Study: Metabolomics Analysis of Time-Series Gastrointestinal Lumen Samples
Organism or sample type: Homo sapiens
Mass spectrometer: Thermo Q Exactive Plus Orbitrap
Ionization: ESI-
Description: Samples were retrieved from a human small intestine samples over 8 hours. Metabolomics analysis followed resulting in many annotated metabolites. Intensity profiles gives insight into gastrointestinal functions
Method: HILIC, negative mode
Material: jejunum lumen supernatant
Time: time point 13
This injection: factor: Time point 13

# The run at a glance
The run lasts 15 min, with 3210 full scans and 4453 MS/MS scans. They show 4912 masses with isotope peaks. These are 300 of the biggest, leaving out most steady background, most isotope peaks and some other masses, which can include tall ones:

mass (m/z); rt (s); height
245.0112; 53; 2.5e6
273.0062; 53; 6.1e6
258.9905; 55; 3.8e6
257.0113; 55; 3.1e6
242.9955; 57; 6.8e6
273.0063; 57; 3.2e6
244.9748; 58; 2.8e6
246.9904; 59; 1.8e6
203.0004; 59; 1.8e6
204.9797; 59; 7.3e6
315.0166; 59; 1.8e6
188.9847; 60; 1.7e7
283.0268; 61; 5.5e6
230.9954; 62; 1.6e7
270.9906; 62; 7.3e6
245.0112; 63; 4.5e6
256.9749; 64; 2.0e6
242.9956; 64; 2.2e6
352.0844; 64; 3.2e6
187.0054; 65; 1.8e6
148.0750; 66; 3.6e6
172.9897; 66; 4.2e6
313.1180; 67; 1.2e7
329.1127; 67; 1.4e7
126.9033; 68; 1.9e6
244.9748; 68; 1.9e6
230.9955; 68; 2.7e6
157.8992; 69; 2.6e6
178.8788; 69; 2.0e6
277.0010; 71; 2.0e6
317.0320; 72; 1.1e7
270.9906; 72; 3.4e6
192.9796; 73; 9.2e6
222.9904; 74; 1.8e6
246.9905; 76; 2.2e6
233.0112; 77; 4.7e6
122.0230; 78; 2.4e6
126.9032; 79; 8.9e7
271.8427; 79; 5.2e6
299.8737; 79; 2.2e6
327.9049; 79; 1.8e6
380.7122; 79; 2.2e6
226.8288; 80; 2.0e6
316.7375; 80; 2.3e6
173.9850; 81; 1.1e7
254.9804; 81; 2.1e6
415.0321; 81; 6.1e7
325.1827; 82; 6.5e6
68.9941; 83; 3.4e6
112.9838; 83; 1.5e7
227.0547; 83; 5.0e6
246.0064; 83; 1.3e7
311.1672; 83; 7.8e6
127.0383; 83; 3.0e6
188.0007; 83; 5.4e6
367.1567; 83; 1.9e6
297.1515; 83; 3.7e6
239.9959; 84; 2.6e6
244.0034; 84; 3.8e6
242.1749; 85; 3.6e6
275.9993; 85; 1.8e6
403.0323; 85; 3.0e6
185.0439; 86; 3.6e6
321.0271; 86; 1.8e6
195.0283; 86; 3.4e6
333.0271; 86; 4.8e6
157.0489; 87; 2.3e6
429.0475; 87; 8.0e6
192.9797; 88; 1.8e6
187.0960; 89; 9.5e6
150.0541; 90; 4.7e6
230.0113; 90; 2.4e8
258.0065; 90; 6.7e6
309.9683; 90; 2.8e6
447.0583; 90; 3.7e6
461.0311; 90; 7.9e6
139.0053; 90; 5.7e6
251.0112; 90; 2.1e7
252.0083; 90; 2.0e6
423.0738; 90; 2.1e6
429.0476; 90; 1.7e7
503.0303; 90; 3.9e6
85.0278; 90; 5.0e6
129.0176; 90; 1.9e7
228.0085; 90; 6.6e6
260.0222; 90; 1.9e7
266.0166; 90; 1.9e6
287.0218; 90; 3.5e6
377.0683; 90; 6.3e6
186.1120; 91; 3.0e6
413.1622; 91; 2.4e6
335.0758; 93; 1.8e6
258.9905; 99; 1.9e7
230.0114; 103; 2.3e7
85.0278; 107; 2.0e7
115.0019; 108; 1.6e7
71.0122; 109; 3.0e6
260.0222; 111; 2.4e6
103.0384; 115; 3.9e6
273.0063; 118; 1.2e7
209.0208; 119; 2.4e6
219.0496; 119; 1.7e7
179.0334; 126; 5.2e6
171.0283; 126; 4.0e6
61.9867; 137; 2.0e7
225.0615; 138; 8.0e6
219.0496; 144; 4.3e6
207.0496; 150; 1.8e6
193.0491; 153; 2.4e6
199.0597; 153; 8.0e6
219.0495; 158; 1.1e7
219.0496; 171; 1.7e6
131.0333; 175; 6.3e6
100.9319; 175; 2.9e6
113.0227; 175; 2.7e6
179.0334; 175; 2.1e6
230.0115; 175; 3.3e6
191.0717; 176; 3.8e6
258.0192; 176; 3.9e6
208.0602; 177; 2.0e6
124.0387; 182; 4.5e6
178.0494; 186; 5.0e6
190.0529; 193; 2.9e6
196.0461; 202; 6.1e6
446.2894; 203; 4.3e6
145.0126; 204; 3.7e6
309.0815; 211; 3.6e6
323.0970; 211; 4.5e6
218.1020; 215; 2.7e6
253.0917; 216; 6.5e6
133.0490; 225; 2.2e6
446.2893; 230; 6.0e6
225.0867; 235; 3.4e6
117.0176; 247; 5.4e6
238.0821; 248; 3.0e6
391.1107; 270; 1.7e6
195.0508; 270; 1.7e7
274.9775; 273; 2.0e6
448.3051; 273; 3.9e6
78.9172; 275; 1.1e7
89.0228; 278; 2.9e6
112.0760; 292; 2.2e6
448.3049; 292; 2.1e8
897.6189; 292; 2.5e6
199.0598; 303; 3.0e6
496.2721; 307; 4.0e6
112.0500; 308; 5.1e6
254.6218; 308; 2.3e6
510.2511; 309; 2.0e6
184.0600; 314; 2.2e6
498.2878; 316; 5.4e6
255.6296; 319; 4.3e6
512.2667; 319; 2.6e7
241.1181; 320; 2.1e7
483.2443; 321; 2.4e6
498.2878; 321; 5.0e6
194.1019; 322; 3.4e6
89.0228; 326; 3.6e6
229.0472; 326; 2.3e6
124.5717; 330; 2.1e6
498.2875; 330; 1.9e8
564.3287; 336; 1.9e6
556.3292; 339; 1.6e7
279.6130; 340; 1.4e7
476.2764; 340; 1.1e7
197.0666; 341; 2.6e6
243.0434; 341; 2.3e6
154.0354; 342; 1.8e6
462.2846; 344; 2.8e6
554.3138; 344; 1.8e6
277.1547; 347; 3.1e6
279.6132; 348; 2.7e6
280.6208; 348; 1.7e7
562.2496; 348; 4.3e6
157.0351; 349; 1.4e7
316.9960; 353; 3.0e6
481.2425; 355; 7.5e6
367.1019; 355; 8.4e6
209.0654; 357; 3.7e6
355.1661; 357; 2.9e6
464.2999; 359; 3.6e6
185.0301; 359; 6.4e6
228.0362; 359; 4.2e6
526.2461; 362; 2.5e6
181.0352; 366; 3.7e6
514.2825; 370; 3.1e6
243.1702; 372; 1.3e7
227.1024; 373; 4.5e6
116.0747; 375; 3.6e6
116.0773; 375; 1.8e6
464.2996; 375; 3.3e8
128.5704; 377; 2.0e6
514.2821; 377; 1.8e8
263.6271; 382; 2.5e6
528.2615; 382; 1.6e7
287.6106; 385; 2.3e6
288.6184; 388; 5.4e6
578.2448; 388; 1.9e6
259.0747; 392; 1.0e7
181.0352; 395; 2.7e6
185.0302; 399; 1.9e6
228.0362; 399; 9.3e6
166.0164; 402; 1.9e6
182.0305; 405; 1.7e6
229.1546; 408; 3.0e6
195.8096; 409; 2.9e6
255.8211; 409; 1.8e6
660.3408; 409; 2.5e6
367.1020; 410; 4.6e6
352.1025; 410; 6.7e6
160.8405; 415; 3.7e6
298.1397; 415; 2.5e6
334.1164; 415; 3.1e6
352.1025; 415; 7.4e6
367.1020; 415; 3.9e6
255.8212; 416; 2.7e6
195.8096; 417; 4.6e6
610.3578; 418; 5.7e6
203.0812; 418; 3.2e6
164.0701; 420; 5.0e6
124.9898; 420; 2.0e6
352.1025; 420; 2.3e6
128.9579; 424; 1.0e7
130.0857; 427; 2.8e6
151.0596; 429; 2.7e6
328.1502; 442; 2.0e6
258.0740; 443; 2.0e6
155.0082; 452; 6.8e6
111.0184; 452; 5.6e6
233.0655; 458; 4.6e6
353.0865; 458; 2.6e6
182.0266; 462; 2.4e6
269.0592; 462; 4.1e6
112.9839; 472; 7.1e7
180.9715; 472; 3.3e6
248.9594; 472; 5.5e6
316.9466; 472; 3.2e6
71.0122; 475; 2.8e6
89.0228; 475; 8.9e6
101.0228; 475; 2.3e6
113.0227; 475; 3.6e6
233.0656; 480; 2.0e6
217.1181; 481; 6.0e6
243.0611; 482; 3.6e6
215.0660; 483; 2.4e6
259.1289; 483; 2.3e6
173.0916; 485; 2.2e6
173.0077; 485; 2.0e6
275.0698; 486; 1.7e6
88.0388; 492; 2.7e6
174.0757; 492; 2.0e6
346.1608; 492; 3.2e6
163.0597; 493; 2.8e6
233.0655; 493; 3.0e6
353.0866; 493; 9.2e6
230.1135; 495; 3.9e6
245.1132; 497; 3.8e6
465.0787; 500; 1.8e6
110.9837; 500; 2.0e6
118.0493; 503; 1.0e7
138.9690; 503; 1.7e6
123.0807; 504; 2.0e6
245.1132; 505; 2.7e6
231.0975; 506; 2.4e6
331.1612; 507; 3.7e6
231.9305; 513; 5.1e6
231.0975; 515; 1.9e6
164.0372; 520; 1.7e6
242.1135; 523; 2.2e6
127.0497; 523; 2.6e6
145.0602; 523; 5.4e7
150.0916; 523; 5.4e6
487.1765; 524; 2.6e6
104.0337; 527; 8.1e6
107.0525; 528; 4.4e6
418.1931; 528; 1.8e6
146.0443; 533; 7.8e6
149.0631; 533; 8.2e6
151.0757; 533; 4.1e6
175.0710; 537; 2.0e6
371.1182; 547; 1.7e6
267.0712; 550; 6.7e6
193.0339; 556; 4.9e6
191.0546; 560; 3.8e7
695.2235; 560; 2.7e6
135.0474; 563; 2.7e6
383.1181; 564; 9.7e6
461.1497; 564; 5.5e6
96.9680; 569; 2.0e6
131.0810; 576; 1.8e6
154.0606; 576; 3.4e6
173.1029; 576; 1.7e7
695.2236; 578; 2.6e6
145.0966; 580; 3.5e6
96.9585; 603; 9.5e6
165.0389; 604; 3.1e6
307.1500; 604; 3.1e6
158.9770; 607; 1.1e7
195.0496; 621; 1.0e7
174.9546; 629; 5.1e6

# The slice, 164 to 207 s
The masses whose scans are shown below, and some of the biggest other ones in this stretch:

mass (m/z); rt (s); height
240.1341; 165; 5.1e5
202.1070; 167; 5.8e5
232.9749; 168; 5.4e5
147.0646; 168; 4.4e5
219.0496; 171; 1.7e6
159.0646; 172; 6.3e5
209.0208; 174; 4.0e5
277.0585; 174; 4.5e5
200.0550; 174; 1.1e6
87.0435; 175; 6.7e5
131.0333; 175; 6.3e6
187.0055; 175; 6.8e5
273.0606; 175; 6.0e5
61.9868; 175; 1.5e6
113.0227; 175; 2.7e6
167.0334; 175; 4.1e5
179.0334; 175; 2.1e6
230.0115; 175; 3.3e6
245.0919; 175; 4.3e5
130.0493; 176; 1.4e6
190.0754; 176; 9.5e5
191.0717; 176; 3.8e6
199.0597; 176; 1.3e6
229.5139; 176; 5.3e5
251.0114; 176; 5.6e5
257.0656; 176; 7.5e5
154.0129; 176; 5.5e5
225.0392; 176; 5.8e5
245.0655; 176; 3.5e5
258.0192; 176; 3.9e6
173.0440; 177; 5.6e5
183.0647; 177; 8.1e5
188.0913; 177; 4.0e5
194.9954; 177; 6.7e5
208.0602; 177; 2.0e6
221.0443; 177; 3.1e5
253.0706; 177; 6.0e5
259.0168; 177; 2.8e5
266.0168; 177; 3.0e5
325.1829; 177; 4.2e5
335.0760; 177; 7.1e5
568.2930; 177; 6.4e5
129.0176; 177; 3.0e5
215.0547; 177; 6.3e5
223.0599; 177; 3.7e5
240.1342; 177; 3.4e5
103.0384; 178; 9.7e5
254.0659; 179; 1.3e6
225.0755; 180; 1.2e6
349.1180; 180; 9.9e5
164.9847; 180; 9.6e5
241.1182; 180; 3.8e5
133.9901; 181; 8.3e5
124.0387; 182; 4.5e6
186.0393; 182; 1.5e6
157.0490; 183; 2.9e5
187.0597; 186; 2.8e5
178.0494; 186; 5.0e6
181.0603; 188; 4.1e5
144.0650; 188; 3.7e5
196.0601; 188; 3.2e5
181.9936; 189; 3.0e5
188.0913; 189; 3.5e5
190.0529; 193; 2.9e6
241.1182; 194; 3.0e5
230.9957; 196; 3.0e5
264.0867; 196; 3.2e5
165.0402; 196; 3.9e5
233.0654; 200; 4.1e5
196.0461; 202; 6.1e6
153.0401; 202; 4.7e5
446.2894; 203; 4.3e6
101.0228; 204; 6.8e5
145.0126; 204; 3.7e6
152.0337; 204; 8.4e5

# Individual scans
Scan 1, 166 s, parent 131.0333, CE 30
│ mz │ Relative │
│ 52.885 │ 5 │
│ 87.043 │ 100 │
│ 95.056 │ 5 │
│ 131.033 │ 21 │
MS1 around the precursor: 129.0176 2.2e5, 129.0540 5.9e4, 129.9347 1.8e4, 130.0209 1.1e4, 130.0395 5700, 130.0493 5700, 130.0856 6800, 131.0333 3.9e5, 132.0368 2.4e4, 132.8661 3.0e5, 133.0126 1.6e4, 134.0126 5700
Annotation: Ion formula C5H7O4-; adduct and structure open. This scan alone may not settle the call.
Fragment ions: 131.033 precursor; 87.043 C4H7O2- (loss of CO2)

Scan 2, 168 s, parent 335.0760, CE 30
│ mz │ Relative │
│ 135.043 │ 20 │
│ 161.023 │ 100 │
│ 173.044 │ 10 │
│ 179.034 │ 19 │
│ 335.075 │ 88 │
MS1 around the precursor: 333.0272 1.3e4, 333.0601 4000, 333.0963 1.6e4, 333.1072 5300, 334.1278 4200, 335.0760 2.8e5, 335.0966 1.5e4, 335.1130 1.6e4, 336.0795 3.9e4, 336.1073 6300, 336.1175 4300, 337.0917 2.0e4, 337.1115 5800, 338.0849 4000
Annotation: Ion formula probably C16H15O8-. Class: Cinnamic acids and derivatives.
Fragment ions: 335.075 precursor; 179.034 C9H7O4-; 173.044 C7H9O5-; 161.023 C9H5O3-; 135.043 C8H7O2-

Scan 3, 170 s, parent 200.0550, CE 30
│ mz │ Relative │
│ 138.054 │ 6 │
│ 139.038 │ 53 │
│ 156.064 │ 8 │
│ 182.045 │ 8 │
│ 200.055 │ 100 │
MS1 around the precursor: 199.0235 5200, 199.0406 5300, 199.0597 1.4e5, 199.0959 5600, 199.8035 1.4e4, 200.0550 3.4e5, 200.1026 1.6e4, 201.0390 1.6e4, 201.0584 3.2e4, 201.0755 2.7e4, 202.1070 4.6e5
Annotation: C8H10NO5-; most likely C8H11NO5 as [M-H]-. No structure assigned.
Fragment ions: 200.055 precursor; 182.045 C8H8NO4- (loss of H2O); 156.064 C7H10NO3- (loss of CO2); 139.038 C7H7O3- (loss of CH3NO2); 138.054 C7H8NO2- (loss of CH2O3)

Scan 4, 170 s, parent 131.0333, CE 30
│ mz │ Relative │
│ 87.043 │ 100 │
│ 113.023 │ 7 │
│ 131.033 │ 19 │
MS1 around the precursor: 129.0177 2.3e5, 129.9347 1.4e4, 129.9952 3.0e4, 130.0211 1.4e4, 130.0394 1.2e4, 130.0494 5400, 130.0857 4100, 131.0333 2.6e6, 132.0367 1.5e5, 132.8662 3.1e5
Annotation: Ion formula C5H7O4-; adduct and structure open. Class: Fatty Acyls.
Fragment ions: 131.033 precursor; 113.023 C5H5O3- (loss of H2O); 87.043 C4H7O2- (loss of CO2)

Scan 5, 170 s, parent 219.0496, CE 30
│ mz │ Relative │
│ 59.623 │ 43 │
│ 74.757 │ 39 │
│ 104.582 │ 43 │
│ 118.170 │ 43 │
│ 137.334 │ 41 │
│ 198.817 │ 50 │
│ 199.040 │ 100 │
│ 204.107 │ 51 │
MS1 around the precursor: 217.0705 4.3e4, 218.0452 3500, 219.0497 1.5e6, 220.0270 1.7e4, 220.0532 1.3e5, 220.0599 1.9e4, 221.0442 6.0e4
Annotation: Ion formula probably C8H11O7-. This scan alone may not settle the call. Some main peaks are unassigned, so the spectrum may be mixed.

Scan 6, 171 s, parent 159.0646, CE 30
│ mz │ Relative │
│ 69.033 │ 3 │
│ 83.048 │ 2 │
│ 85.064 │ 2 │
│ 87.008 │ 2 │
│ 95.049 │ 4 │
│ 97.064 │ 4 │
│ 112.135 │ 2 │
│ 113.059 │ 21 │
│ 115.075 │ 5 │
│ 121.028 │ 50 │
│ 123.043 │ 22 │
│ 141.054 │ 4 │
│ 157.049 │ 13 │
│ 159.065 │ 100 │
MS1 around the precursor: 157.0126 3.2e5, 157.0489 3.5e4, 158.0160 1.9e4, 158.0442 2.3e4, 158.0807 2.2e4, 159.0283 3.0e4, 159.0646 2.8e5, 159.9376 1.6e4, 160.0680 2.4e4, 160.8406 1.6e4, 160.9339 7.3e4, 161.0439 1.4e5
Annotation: Ion formula C7H11O4-; adduct and structure open.

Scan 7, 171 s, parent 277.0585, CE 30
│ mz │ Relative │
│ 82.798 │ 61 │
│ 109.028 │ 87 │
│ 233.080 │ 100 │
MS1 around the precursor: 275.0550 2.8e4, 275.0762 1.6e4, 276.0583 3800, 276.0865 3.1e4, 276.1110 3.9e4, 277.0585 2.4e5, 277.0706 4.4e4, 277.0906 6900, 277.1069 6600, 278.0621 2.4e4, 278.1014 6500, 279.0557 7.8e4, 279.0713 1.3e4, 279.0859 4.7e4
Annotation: Ion formula C10H14ClN2O5-; adduct and structure open. This ion alone may not settle the call.

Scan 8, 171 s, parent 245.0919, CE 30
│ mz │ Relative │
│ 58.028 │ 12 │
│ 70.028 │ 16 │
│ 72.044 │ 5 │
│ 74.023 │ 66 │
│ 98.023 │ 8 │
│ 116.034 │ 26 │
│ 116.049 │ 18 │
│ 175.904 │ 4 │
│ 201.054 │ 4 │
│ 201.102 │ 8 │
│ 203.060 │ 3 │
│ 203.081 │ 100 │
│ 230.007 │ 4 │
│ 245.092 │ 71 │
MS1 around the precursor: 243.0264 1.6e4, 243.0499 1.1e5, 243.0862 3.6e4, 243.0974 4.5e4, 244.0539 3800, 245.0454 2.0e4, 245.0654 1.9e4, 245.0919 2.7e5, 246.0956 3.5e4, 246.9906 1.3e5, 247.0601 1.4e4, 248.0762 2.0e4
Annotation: Neutral formula C13H14N2O3 ([M-H]-); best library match N-Acetyltryptophan, SMILES CC(O)=NC(Cc1c[nH]c2ccccc12)C(=O)O. Compound class: Organic acids and derivatives / Carboxylic acids and derivatives.
Fragment ions: 245.092 precursor; 203.081 C11H11N2O2- (loss of C2H2O); 201.102 C12H13N2O- (loss of CO2); 116.049 C8H6N- (piece *c1c[nH]c2ccccc12); 116.034 C4H6NO3- (piece *C(N=C(C)O)C(=O)O); 98.023 C4H4NO2-; 74.023 C2H4NO2- glycinate; 72.044 C3H6NO-; 70.028 C3H4NO-; 58.028 C2H4NO-

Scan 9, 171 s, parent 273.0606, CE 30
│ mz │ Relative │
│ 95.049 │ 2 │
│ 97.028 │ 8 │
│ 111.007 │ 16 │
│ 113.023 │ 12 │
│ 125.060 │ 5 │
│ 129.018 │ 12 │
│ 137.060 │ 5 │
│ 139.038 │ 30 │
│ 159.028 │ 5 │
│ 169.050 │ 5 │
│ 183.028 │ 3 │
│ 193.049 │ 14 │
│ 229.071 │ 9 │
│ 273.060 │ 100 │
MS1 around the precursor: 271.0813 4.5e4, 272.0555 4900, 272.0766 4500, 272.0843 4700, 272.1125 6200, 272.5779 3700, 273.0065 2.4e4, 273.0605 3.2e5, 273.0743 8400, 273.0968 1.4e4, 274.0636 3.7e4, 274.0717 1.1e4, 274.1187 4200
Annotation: Ion formula C11H13O8-; adduct and structure open.
Fragment ions: 273.060 precursor; 229.071 C10H13O6- (loss of CO2); 193.049 C10H9O4- (loss of CH4O4); 183.028 C8H7O5- (loss of C3H6O3); 169.050 C8H9O4-; 159.028 C6H7O5-; 139.038 C7H7O3-; 137.060 C8H9O2-; 129.018 C5H5O4-; 125.060 C7H9O2-; 113.023 C5H5O3-; 111.007 C5H3O3-; 97.028 C5H5O2-; 95.049 C6H7O-

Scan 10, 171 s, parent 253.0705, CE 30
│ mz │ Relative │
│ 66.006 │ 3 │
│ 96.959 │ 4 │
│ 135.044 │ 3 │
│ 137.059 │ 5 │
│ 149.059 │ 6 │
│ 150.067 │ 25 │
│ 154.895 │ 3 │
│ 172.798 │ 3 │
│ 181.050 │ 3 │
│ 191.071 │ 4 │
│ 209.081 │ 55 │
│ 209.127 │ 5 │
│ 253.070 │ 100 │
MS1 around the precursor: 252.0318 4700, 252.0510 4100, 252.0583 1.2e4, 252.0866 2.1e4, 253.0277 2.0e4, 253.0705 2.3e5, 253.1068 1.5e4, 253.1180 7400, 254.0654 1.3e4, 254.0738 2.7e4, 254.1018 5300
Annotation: Ion formula C12H13O6-; adduct and structure open.
Fragment ions: 253.070 precursor; 209.081 C11H13O4- (loss of CO2); 191.071 C11H11O3- (loss of CH2O3); 181.050 C9H9O4- (loss of C3H4O2); 149.059 C9H9O2-; 137.059 C8H9O2-; 135.044 C8H7O2-

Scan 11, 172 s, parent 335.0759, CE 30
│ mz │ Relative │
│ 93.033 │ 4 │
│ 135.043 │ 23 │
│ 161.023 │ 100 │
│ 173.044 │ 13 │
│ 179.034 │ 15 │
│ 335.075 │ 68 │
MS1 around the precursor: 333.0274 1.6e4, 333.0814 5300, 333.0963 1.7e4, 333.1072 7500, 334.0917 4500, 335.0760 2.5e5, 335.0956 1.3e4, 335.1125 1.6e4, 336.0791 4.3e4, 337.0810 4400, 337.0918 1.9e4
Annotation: Ion formula probably C16H15O8-. Class: Cinnamic acids and derivatives.
Fragment ions: 335.075 precursor; 179.034 C9H7O4-; 173.044 C7H9O5-; 161.023 C9H5O3-; 135.043 C8H7O2-

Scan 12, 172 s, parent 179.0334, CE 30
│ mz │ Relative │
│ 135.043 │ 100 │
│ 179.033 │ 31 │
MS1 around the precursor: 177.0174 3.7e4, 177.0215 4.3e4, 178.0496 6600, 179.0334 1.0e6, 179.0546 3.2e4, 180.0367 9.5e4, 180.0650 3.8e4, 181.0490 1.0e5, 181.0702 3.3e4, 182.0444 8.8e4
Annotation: C9H7O4-; most likely C9H8O4 as [M-H]-. No structure assigned.
Candidates for C9H8O4 [M-H]-, with the chance of each: Caffeic acid, O=C(O)C=Cc1ccc(O)c(O)c1 (0.34); 2,3-Dihydroxycinnamic acid, O=C(O)C=Cc1cccc(O)c1O (0.04); none of these (0.62)
Fragment ions: 179.033 precursor; 135.043 C8H7O2- (loss of CO2)

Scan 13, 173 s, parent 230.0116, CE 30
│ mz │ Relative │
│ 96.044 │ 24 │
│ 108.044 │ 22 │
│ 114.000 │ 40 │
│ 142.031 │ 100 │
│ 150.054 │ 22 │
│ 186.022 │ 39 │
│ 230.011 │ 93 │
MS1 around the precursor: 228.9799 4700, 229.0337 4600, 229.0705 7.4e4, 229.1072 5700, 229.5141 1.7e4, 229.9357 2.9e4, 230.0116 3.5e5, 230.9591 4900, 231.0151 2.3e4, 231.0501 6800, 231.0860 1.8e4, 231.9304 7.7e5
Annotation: C8H8NO5S-; most likely C8H9NO5S as [M-H]-. No structure assigned.
Fragment ions: 230.011 precursor; 186.022 C7H8NO3S- (loss of CO2); 150.054 C8H8NO2- (loss of SO3); 142.031 C6H8NOS- (loss of C2O4); 114.000 C4H4NOS-; 108.044 C6H6NO-; 96.044 C5H6NO-

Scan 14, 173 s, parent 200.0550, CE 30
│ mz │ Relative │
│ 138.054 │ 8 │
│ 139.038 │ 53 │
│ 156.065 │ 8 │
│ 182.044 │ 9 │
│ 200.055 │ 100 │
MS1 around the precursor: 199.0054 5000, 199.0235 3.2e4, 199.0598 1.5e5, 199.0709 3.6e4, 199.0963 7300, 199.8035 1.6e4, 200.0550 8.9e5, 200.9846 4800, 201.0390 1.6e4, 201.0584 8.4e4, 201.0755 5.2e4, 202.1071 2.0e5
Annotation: C8H10NO5-; most likely C8H11NO5 as [M-H]-. No structure assigned.
Fragment ions: 200.055 precursor; 182.044 C8H8NO4- (loss of H2O); 156.065 C7H10NO3- (loss of CO2); 139.038 C7H7O3- (loss of CH3NO2); 138.054 C7H8NO2- (loss of CH2O3)

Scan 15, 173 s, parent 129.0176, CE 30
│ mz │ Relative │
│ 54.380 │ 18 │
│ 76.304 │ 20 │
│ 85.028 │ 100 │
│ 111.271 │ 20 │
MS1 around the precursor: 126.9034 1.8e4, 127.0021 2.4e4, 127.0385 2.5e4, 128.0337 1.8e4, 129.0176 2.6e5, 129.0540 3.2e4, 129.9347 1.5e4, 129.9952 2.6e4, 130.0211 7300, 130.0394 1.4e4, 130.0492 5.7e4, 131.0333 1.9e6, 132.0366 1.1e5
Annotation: Ion formula probably C5H5O4-. Possibly formed in the source.
Fragment ions: 85.028 C4H5O2- (loss of CO2)

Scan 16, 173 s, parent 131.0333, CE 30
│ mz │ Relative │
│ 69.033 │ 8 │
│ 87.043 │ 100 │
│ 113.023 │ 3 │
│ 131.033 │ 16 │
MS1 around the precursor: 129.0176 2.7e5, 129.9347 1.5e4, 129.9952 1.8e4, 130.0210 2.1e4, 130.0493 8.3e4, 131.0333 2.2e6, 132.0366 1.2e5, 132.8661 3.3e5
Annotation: Ion formula C5H7O4-; adduct and structure open.
Fragment ions: 131.033 precursor; 87.043 C4H7O2- (loss of CO2); 69.033 C4H5O- (loss of CH2O3)

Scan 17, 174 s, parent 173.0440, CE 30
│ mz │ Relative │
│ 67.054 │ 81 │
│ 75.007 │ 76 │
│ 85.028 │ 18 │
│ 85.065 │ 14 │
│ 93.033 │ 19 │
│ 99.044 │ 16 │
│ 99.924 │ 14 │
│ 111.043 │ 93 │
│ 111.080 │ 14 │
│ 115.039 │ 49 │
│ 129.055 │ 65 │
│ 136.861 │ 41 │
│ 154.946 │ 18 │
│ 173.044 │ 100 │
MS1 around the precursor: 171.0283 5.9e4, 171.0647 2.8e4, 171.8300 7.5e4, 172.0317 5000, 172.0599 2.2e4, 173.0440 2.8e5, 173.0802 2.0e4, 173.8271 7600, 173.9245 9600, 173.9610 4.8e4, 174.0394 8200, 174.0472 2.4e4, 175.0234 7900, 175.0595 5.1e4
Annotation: Ion formula probably C7H9O5-.
Fragment ions: 173.044 precursor; 129.055 C6H9O3- (loss of CO2); 115.039 C5H7O3- (loss of C2H2O2); 111.043 C6H7O2- (loss of CH2O3); 99.044 C5H7O2- (loss of C2H2O3); 93.033 C6H5O- (loss of CH4O4); 85.065 C5H9O- (loss of C2O4); 85.028 C4H5O2- (loss of C3H4O3); 75.007 C2H3O3- (loss of C5H6O2); 67.054 C5H7-

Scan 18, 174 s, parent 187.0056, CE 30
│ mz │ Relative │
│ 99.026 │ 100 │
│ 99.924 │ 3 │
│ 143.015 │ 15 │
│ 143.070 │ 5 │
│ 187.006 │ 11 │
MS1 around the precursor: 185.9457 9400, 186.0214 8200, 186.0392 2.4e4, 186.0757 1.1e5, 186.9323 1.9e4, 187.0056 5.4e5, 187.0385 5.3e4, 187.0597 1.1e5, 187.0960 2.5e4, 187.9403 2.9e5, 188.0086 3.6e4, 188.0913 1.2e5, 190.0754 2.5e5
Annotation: C7H7O4S-; most likely C7H8O4S as [M-H]-. No structure assigned.
Candidates for C7H8O4S [M-H]-, with the chance of each: 2-thiabicyclo[3.1.0]hexane-4,6-dicarboxylic acid, O=C(O)C1CSC2C(C(=O)O)C12 (0.07); 3,4-dihydro-2H-thiopyran-3,5-dicarboxylic acid, O=C(O)C1=CSCC(C(=O)O)C1 (0.04); none of these (0.89)
Fragment ions: 187.006 precursor; 143.015 C6H7O2S- (loss of CO2); 99.026 C5H7S- (loss of C2O4)

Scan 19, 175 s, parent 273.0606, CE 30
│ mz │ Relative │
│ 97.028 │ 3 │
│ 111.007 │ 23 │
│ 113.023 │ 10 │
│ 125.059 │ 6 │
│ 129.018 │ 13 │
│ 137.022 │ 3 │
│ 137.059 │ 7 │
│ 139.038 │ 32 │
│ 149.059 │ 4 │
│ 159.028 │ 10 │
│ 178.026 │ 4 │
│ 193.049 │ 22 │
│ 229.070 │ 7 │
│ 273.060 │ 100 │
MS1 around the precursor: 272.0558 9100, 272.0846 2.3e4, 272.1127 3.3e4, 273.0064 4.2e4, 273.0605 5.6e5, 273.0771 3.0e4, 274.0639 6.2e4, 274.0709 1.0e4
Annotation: Ion formula C11H13O8-; adduct and structure open.
Fragment ions: 273.060 precursor; 229.070 C10H13O6- (loss of CO2); 193.049 C10H9O4- (loss of CH4O4); 159.028 C6H7O5-; 149.059 C9H9O2-; 139.038 C7H7O3-; 137.059 C8H9O2-; 137.022 C7H5O3-; 129.018 C5H5O4-; 125.059 C7H9O2-; 113.023 C5H5O3-; 111.007 C5H3O3-; 97.028 C5H5O2-

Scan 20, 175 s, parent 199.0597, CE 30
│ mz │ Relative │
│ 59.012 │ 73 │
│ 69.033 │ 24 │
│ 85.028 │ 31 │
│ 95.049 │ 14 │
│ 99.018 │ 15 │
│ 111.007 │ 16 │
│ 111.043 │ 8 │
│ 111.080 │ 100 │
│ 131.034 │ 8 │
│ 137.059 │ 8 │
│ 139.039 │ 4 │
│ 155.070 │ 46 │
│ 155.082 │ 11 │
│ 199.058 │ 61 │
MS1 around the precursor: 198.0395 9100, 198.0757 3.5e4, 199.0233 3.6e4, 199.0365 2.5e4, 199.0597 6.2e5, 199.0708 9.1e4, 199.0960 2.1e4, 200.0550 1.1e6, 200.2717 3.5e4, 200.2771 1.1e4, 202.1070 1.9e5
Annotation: Ion formula probably C9H11O5-.
Fragment ions: 199.058 precursor; 155.070 C8H11O3- (loss of CO2); 139.039 C7H7O3- (loss of C2H4O2); 137.059 C8H9O2- (loss of CH2O3); 131.034 C5H7O4- (loss of C4H4O); 111.080 C7H11O- (loss of C2O4); 111.043 C6H7O2- (loss of C3H4O3); 111.007 C5H3O3- (loss of C4H8O2); 95.049 C6H7O-; 85.028 C4H5O2-; 69.033 C4H5O-; 59.012 C2H3O2-

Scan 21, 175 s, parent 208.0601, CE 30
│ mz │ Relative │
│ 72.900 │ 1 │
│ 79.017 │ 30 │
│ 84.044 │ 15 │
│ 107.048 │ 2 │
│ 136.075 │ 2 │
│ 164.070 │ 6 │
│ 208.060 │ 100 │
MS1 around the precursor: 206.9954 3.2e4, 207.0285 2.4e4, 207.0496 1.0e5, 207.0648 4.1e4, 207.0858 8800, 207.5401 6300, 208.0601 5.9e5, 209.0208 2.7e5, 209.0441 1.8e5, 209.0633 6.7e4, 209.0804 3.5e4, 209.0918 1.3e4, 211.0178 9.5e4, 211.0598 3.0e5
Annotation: Ion formula probably C10H10NO4-.
Candidates for C10H11NO4 [M-H]-, with the chance of each: CN1CC23C=CC(O2)C(C(=O)O)C3C1=O (0.12); 1-(furan-2-ylmethyl)-5-oxopyrrolidine-2-carboxylic acid, O=C(O)C1CCC(=O)N1Cc1ccco1 (0.08); none of these (0.80)
Fragment ions: 208.060 precursor; 164.070 C9H10NO2- (loss of CO2); 136.075 C8H10NO- (loss of C2O3); 107.048 C7H7O-; 84.044 C4H6NO-; 79.017 C5H3O-

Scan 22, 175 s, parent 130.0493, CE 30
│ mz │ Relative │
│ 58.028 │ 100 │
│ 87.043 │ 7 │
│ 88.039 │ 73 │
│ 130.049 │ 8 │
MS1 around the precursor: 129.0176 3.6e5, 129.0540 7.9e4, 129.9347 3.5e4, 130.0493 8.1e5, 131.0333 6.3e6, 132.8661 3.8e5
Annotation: C5H8NO3-; most likely C5H9NO3 as [M-H]-. No structure assigned. Class: Carboxylic acids and derivatives.
Candidates for C5H9NO3 [M-H]-, with the chance of each: N-acetylalanine, CC(=O)NC(C)C(=O)O (0.50); N-Acetyl-beta-alanine, CC(=O)NCCC(=O)O (0.17); none of these (0.33)
Fragment ions: 130.049 precursor; 88.039 C3H6NO2- (loss of C2H2O); 87.043 C4H7O2- (loss of HNCO); 58.028 C2H4NO- (loss of C3H4O2)

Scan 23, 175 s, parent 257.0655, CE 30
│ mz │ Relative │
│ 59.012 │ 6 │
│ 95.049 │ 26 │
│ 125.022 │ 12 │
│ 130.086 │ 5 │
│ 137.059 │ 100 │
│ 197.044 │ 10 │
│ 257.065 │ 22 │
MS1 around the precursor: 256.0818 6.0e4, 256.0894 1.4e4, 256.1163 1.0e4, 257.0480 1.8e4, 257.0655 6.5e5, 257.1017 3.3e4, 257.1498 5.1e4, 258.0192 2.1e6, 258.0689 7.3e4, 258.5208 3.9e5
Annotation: Ion formula C11H13O7-; adduct and structure open.
Fragment ions: 257.065 precursor; 197.044 C9H9O5- (loss of C2H4O2); 137.059 C8H9O2-; 125.022 C6H5O3-; 95.049 C6H7O-; 59.012 C2H3O2-

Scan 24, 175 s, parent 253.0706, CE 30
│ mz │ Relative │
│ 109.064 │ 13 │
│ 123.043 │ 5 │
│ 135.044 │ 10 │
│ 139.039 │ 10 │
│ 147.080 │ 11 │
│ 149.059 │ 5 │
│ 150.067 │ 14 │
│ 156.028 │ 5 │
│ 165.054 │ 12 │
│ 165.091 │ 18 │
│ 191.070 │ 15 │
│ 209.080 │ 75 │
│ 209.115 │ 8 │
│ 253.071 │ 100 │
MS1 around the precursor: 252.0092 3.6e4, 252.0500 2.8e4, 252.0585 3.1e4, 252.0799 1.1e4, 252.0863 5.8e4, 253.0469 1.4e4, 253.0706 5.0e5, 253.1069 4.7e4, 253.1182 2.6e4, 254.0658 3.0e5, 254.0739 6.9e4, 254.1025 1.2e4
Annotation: C12H13O6-; most likely C12H14O6 as [M-H]-. No structure assigned.
Fragment ions: 253.071 precursor; 209.080 C11H13O4- (loss of CO2); 191.070 C11H11O3- (loss of CH2O3); 165.091 C10H13O2- (loss of C2O4); 165.054 C9H9O3- (loss of C3H4O3); 149.059 C9H9O2-; 147.080 C10H11O-; 139.039 C7H7O3-; 135.044 C8H7O2-; 123.043 C7H7O2-; 109.064 C7H9O-

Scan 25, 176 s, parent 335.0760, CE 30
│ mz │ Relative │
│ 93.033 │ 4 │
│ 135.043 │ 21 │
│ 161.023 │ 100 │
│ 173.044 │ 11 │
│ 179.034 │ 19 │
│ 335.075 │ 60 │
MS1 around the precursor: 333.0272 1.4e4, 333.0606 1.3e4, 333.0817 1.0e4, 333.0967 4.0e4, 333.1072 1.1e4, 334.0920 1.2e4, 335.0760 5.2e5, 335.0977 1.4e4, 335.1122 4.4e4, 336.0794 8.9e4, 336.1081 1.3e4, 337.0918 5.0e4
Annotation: Ion formula probably C16H15O8-. Class: Cinnamic acids and derivatives.
Fragment ions: 335.075 precursor; 179.034 C9H7O4-; 173.044 C7H9O5-; 161.023 C9H5O3-; 135.043 C8H7O2-; 93.033 C6H5O-

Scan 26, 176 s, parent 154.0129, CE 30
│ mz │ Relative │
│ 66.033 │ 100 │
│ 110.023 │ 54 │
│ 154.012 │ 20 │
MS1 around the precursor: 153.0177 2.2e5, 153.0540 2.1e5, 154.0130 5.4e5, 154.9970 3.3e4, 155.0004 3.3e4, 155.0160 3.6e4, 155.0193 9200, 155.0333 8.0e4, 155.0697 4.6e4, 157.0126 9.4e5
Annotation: Ion formula probably C6H4NO4-.
Candidates for C6H5NO4 [M-H]-, with the chance of each: Citrazinic acid, O=C(O)c1cc(O)[nH]c(=O)c1 (0.41); none of these (0.59)
Fragment ions: 154.012 precursor; 110.023 C5H4NO2- (loss of CO2); 66.033 C4H4N- (loss of C2O4)

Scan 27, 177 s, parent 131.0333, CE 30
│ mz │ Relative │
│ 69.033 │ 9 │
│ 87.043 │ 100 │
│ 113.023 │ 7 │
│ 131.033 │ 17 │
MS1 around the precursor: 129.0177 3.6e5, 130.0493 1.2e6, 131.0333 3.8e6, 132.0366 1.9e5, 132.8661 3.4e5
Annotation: Ion formula C5H7O4-; adduct and structure open.
Fragment ions: 131.033 precursor; 113.023 C5H5O3- (loss of H2O); 87.043 C4H7O2- (loss of CO2); 69.033 C4H5O- (loss of CH2O3)

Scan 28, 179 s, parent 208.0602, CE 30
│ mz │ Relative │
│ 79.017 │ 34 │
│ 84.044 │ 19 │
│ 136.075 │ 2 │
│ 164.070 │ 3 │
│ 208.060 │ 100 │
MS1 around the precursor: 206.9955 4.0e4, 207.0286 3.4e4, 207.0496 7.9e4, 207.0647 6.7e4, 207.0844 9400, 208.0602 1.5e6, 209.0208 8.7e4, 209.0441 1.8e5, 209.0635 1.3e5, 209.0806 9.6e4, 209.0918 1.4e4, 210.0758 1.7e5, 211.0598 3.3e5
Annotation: Ion formula probably C10H10NO4-.
Candidates for C10H11NO4 [M-H]-, with the chance of each: CN1CC23C=CC(O2)C(C(=O)O)C3C1=O (0.12); 1-(furan-2-ylmethyl)-5-oxopyrrolidine-2-carboxylic acid, O=C(O)C1CCC(=O)N1Cc1ccco1 (0.08); none of these (0.80)
Fragment ions: 208.060 precursor; 164.070 C9H10NO2- (loss of CO2); 136.075 C8H10NO- (loss of C2O3); 84.044 C4H6NO-; 79.017 C5H3O-

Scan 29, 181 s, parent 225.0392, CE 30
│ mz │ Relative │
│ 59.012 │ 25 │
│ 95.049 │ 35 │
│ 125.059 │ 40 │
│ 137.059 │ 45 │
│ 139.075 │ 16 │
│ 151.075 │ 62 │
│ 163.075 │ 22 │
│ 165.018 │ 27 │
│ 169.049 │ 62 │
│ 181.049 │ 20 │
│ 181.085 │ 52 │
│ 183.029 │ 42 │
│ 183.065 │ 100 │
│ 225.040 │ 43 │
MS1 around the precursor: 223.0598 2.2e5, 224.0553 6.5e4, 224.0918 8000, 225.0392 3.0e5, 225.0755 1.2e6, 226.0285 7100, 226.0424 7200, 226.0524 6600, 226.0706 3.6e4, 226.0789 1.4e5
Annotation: Appears at about the same time as scan 12, and together they fit one molecule, C9H8O4, as [M-H]- there and [M+HCOO]- here. So this ion is probably C10H9O6-.
Fragment ions: 225.040 precursor; 183.029 C8H7O5- (loss of C2H2O); 181.049 C9H9O4- (loss of CO2); 169.049 C8H9O4- (loss of C2O2); 165.018 C8H5O4- (loss of C2H4O2); 137.059 C8H9O2- (loss of C2O4); 125.059 C7H9O2- (loss of C3O4); 95.049 C6H7O-; 59.012 C2H3O2-

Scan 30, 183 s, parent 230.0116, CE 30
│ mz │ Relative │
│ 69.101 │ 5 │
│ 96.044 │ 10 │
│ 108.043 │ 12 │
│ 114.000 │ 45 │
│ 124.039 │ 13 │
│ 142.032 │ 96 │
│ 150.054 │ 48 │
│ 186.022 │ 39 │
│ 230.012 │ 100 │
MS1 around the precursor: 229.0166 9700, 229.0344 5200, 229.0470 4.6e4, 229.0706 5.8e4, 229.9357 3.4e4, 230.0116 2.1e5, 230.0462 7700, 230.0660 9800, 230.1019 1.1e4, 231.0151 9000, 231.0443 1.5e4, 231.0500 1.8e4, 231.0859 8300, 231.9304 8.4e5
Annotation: C8H8NO5S-; most likely C8H9NO5S as [M-H]-. No structure assigned.
Fragment ions: 230.012 precursor; 186.022 C7H8NO3S- (loss of CO2); 150.054 C8H8NO2- (loss of SO3); 142.032 C6H8NOS- (loss of C2O4); 124.039 C6H6NO2-; 114.000 C4H4NOS-; 108.043 C6H6NO-; 96.044 C5H6NO-

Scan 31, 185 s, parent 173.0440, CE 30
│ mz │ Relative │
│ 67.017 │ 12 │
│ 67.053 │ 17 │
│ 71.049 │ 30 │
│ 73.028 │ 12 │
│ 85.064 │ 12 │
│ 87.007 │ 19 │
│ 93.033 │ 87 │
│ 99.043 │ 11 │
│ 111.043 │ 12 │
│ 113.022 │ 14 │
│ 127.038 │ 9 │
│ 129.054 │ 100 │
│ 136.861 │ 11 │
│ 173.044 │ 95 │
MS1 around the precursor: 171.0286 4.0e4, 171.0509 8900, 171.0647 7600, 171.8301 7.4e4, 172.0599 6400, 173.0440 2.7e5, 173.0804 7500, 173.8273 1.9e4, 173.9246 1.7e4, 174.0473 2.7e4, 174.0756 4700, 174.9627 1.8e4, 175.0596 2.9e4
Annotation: Ion formula C7H9O5-; adduct and structure open.
Fragment ions: 173.044 precursor; 129.054 C6H9O3- (loss of CO2); 127.038 C6H7O3- (loss of CH2O2); 113.022 C5H5O3- (loss of C2H4O2); 111.043 C6H7O2- (loss of CH2O3); 99.043 C5H7O2- (loss of C2H2O3); 93.033 C6H5O- (loss of CH4O4); 87.007 C3H3O3- (loss of C4H6O2); 85.064 C5H9O- (loss of C2O4); 73.028 C3H5O2-; 71.049 C4H7O-; 67.053 C5H7-; 67.017 C4H3O-

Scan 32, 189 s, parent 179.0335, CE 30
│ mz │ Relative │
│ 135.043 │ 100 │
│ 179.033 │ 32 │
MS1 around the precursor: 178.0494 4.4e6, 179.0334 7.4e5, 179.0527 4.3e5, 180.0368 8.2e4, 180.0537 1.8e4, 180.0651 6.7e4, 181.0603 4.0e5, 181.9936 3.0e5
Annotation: C9H7O4-; most likely C9H8O4 as [M-H]-. No structure assigned. This scan alone may not settle the call.
Candidates for C9H8O4 [M-H]-, with the chance of each: Caffeic acid, O=C(O)C=Cc1ccc(O)c(O)c1 (0.31); COC(=O)c1ccc(C(=O)O)cc1 (0.04); none of these (0.65)
Fragment ions: 179.033 precursor; 135.043 C8H7O2- (loss of CO2)

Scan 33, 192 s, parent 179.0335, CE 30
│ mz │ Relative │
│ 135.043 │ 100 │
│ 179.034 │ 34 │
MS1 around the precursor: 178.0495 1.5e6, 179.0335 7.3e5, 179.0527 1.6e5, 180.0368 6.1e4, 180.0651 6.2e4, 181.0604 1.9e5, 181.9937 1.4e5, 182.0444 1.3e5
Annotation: C9H7O4-; most likely C9H8O4 as [M-H]-. No structure assigned. This scan alone may not settle the call.
Candidates for C9H8O4 [M-H]-, with the chance of each: Caffeic acid, O=C(O)C=Cc1ccc(O)c(O)c1 (0.31); COC(=O)c1ccc(C(=O)O)cc1 (0.04); none of these (0.65)
Fragment ions: 179.034 precursor; 135.043 C8H7O2- (loss of CO2)

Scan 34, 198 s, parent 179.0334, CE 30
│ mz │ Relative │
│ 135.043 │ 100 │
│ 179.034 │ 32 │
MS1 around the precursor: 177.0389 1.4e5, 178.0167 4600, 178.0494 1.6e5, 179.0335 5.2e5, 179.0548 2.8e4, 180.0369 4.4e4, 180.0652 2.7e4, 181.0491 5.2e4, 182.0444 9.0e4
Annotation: C9H7O4-; most likely C9H8O4 as [M-H]-. No structure assigned. This scan alone may not settle the call.
Candidates for C9H8O4 [M-H]-, with the chance of each: Caffeic acid, O=C(O)C=Cc1ccc(O)c(O)c1 (0.13); none of these (0.87)
Fragment ions: 179.034 precursor; 135.043 C8H7O2- (loss of CO2)

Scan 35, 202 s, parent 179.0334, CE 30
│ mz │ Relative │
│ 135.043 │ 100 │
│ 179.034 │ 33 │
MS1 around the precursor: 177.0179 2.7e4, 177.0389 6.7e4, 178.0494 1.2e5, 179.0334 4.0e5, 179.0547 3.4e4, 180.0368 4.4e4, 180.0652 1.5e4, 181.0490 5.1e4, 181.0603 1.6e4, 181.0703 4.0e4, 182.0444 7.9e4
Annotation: C9H7O4-; most likely C9H8O4 as [M-H]-. No structure assigned.
Fragment ions: 179.034 precursor; 135.043 C8H7O2- (loss of CO2)

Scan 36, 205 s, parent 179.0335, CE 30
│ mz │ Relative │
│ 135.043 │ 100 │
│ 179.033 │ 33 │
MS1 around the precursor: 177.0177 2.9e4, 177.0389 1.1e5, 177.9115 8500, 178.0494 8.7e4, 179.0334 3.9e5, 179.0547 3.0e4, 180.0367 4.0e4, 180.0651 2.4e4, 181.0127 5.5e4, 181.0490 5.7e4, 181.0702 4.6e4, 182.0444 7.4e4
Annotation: C9H7O4-; most likely C9H8O4 as [M-H]-. No structure assigned.
Fragment ions: 179.033 precursor; 135.043 C8H7O2- (loss of CO2)

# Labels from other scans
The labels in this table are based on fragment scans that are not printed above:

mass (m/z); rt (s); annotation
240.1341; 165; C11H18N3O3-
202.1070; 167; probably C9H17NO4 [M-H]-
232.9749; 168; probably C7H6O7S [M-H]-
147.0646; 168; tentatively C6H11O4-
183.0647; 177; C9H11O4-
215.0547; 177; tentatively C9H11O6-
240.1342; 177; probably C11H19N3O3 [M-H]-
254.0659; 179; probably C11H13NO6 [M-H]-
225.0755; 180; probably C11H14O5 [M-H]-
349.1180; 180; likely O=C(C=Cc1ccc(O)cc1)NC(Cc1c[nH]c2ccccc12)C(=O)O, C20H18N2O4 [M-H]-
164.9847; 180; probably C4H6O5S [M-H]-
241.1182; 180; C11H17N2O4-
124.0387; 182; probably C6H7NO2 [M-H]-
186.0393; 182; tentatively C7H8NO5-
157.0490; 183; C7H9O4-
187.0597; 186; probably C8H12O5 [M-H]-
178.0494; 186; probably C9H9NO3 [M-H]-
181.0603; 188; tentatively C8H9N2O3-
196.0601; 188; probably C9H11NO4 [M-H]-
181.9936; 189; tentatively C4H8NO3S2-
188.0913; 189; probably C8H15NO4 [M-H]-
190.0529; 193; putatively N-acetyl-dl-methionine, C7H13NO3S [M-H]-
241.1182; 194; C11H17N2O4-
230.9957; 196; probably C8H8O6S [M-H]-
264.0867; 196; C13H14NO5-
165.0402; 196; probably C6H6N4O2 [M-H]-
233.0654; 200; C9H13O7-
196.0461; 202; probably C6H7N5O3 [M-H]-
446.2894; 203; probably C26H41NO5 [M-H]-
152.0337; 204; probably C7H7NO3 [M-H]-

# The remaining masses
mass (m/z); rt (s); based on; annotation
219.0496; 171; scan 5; tentatively C8H11O7- (the spectrum may be mixed)
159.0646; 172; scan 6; probably C7H11O4-
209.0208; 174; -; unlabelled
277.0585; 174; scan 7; probably C10H14ClN2O5-
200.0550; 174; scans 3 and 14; probably C8H11NO5 [M-H]-
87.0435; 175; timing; probably an in-source fragment of the molecule that gives 131.0333 (C5H7O4-)
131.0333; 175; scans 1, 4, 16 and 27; probably C5H7O4-
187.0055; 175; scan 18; probably C7H8O4S [M-H]-
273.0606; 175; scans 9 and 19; C11H13O8-
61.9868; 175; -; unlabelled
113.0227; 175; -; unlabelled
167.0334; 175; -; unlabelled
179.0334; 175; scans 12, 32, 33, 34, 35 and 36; probably C9H8O4 [M-H]-
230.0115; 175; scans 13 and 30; probably C8H9NO5S [M-H]-
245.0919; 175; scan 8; putatively N-Acetyltryptophan, C13H14N2O3 [M-H]-
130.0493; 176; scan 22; probably C5H9NO3 [M-H]-
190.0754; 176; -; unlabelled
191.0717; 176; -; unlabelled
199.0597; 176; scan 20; tentatively C9H11O5-
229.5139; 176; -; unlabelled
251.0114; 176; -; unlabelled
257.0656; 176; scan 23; C11H13O7-
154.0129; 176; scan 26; tentatively C6H4NO4-
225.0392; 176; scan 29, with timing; probably [M+HCOO]- of the molecule that gives 179.0334 (C9H8O4)
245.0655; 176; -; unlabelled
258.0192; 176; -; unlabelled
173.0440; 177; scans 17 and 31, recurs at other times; tentatively C7H9O5- (perhaps background, or a peak's tail)
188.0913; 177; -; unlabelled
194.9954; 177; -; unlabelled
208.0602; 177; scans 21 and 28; tentatively C10H10NO4-
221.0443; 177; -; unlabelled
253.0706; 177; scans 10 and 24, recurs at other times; probably C12H14O6 [M-H]- (perhaps background, or a peak's tail)
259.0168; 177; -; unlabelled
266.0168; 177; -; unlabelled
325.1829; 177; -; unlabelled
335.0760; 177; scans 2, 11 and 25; tentatively C16H15O8-
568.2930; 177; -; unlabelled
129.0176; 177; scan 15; tentatively C5H5O4-
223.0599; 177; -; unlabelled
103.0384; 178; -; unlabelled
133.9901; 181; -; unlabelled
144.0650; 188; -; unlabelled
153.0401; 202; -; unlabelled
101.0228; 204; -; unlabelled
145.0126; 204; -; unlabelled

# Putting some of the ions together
- At 175 s, 2 masses probably come from one molecule, C9H8O4: 179.0334 [M-H]- and 225.0392 [M+HCOO]-.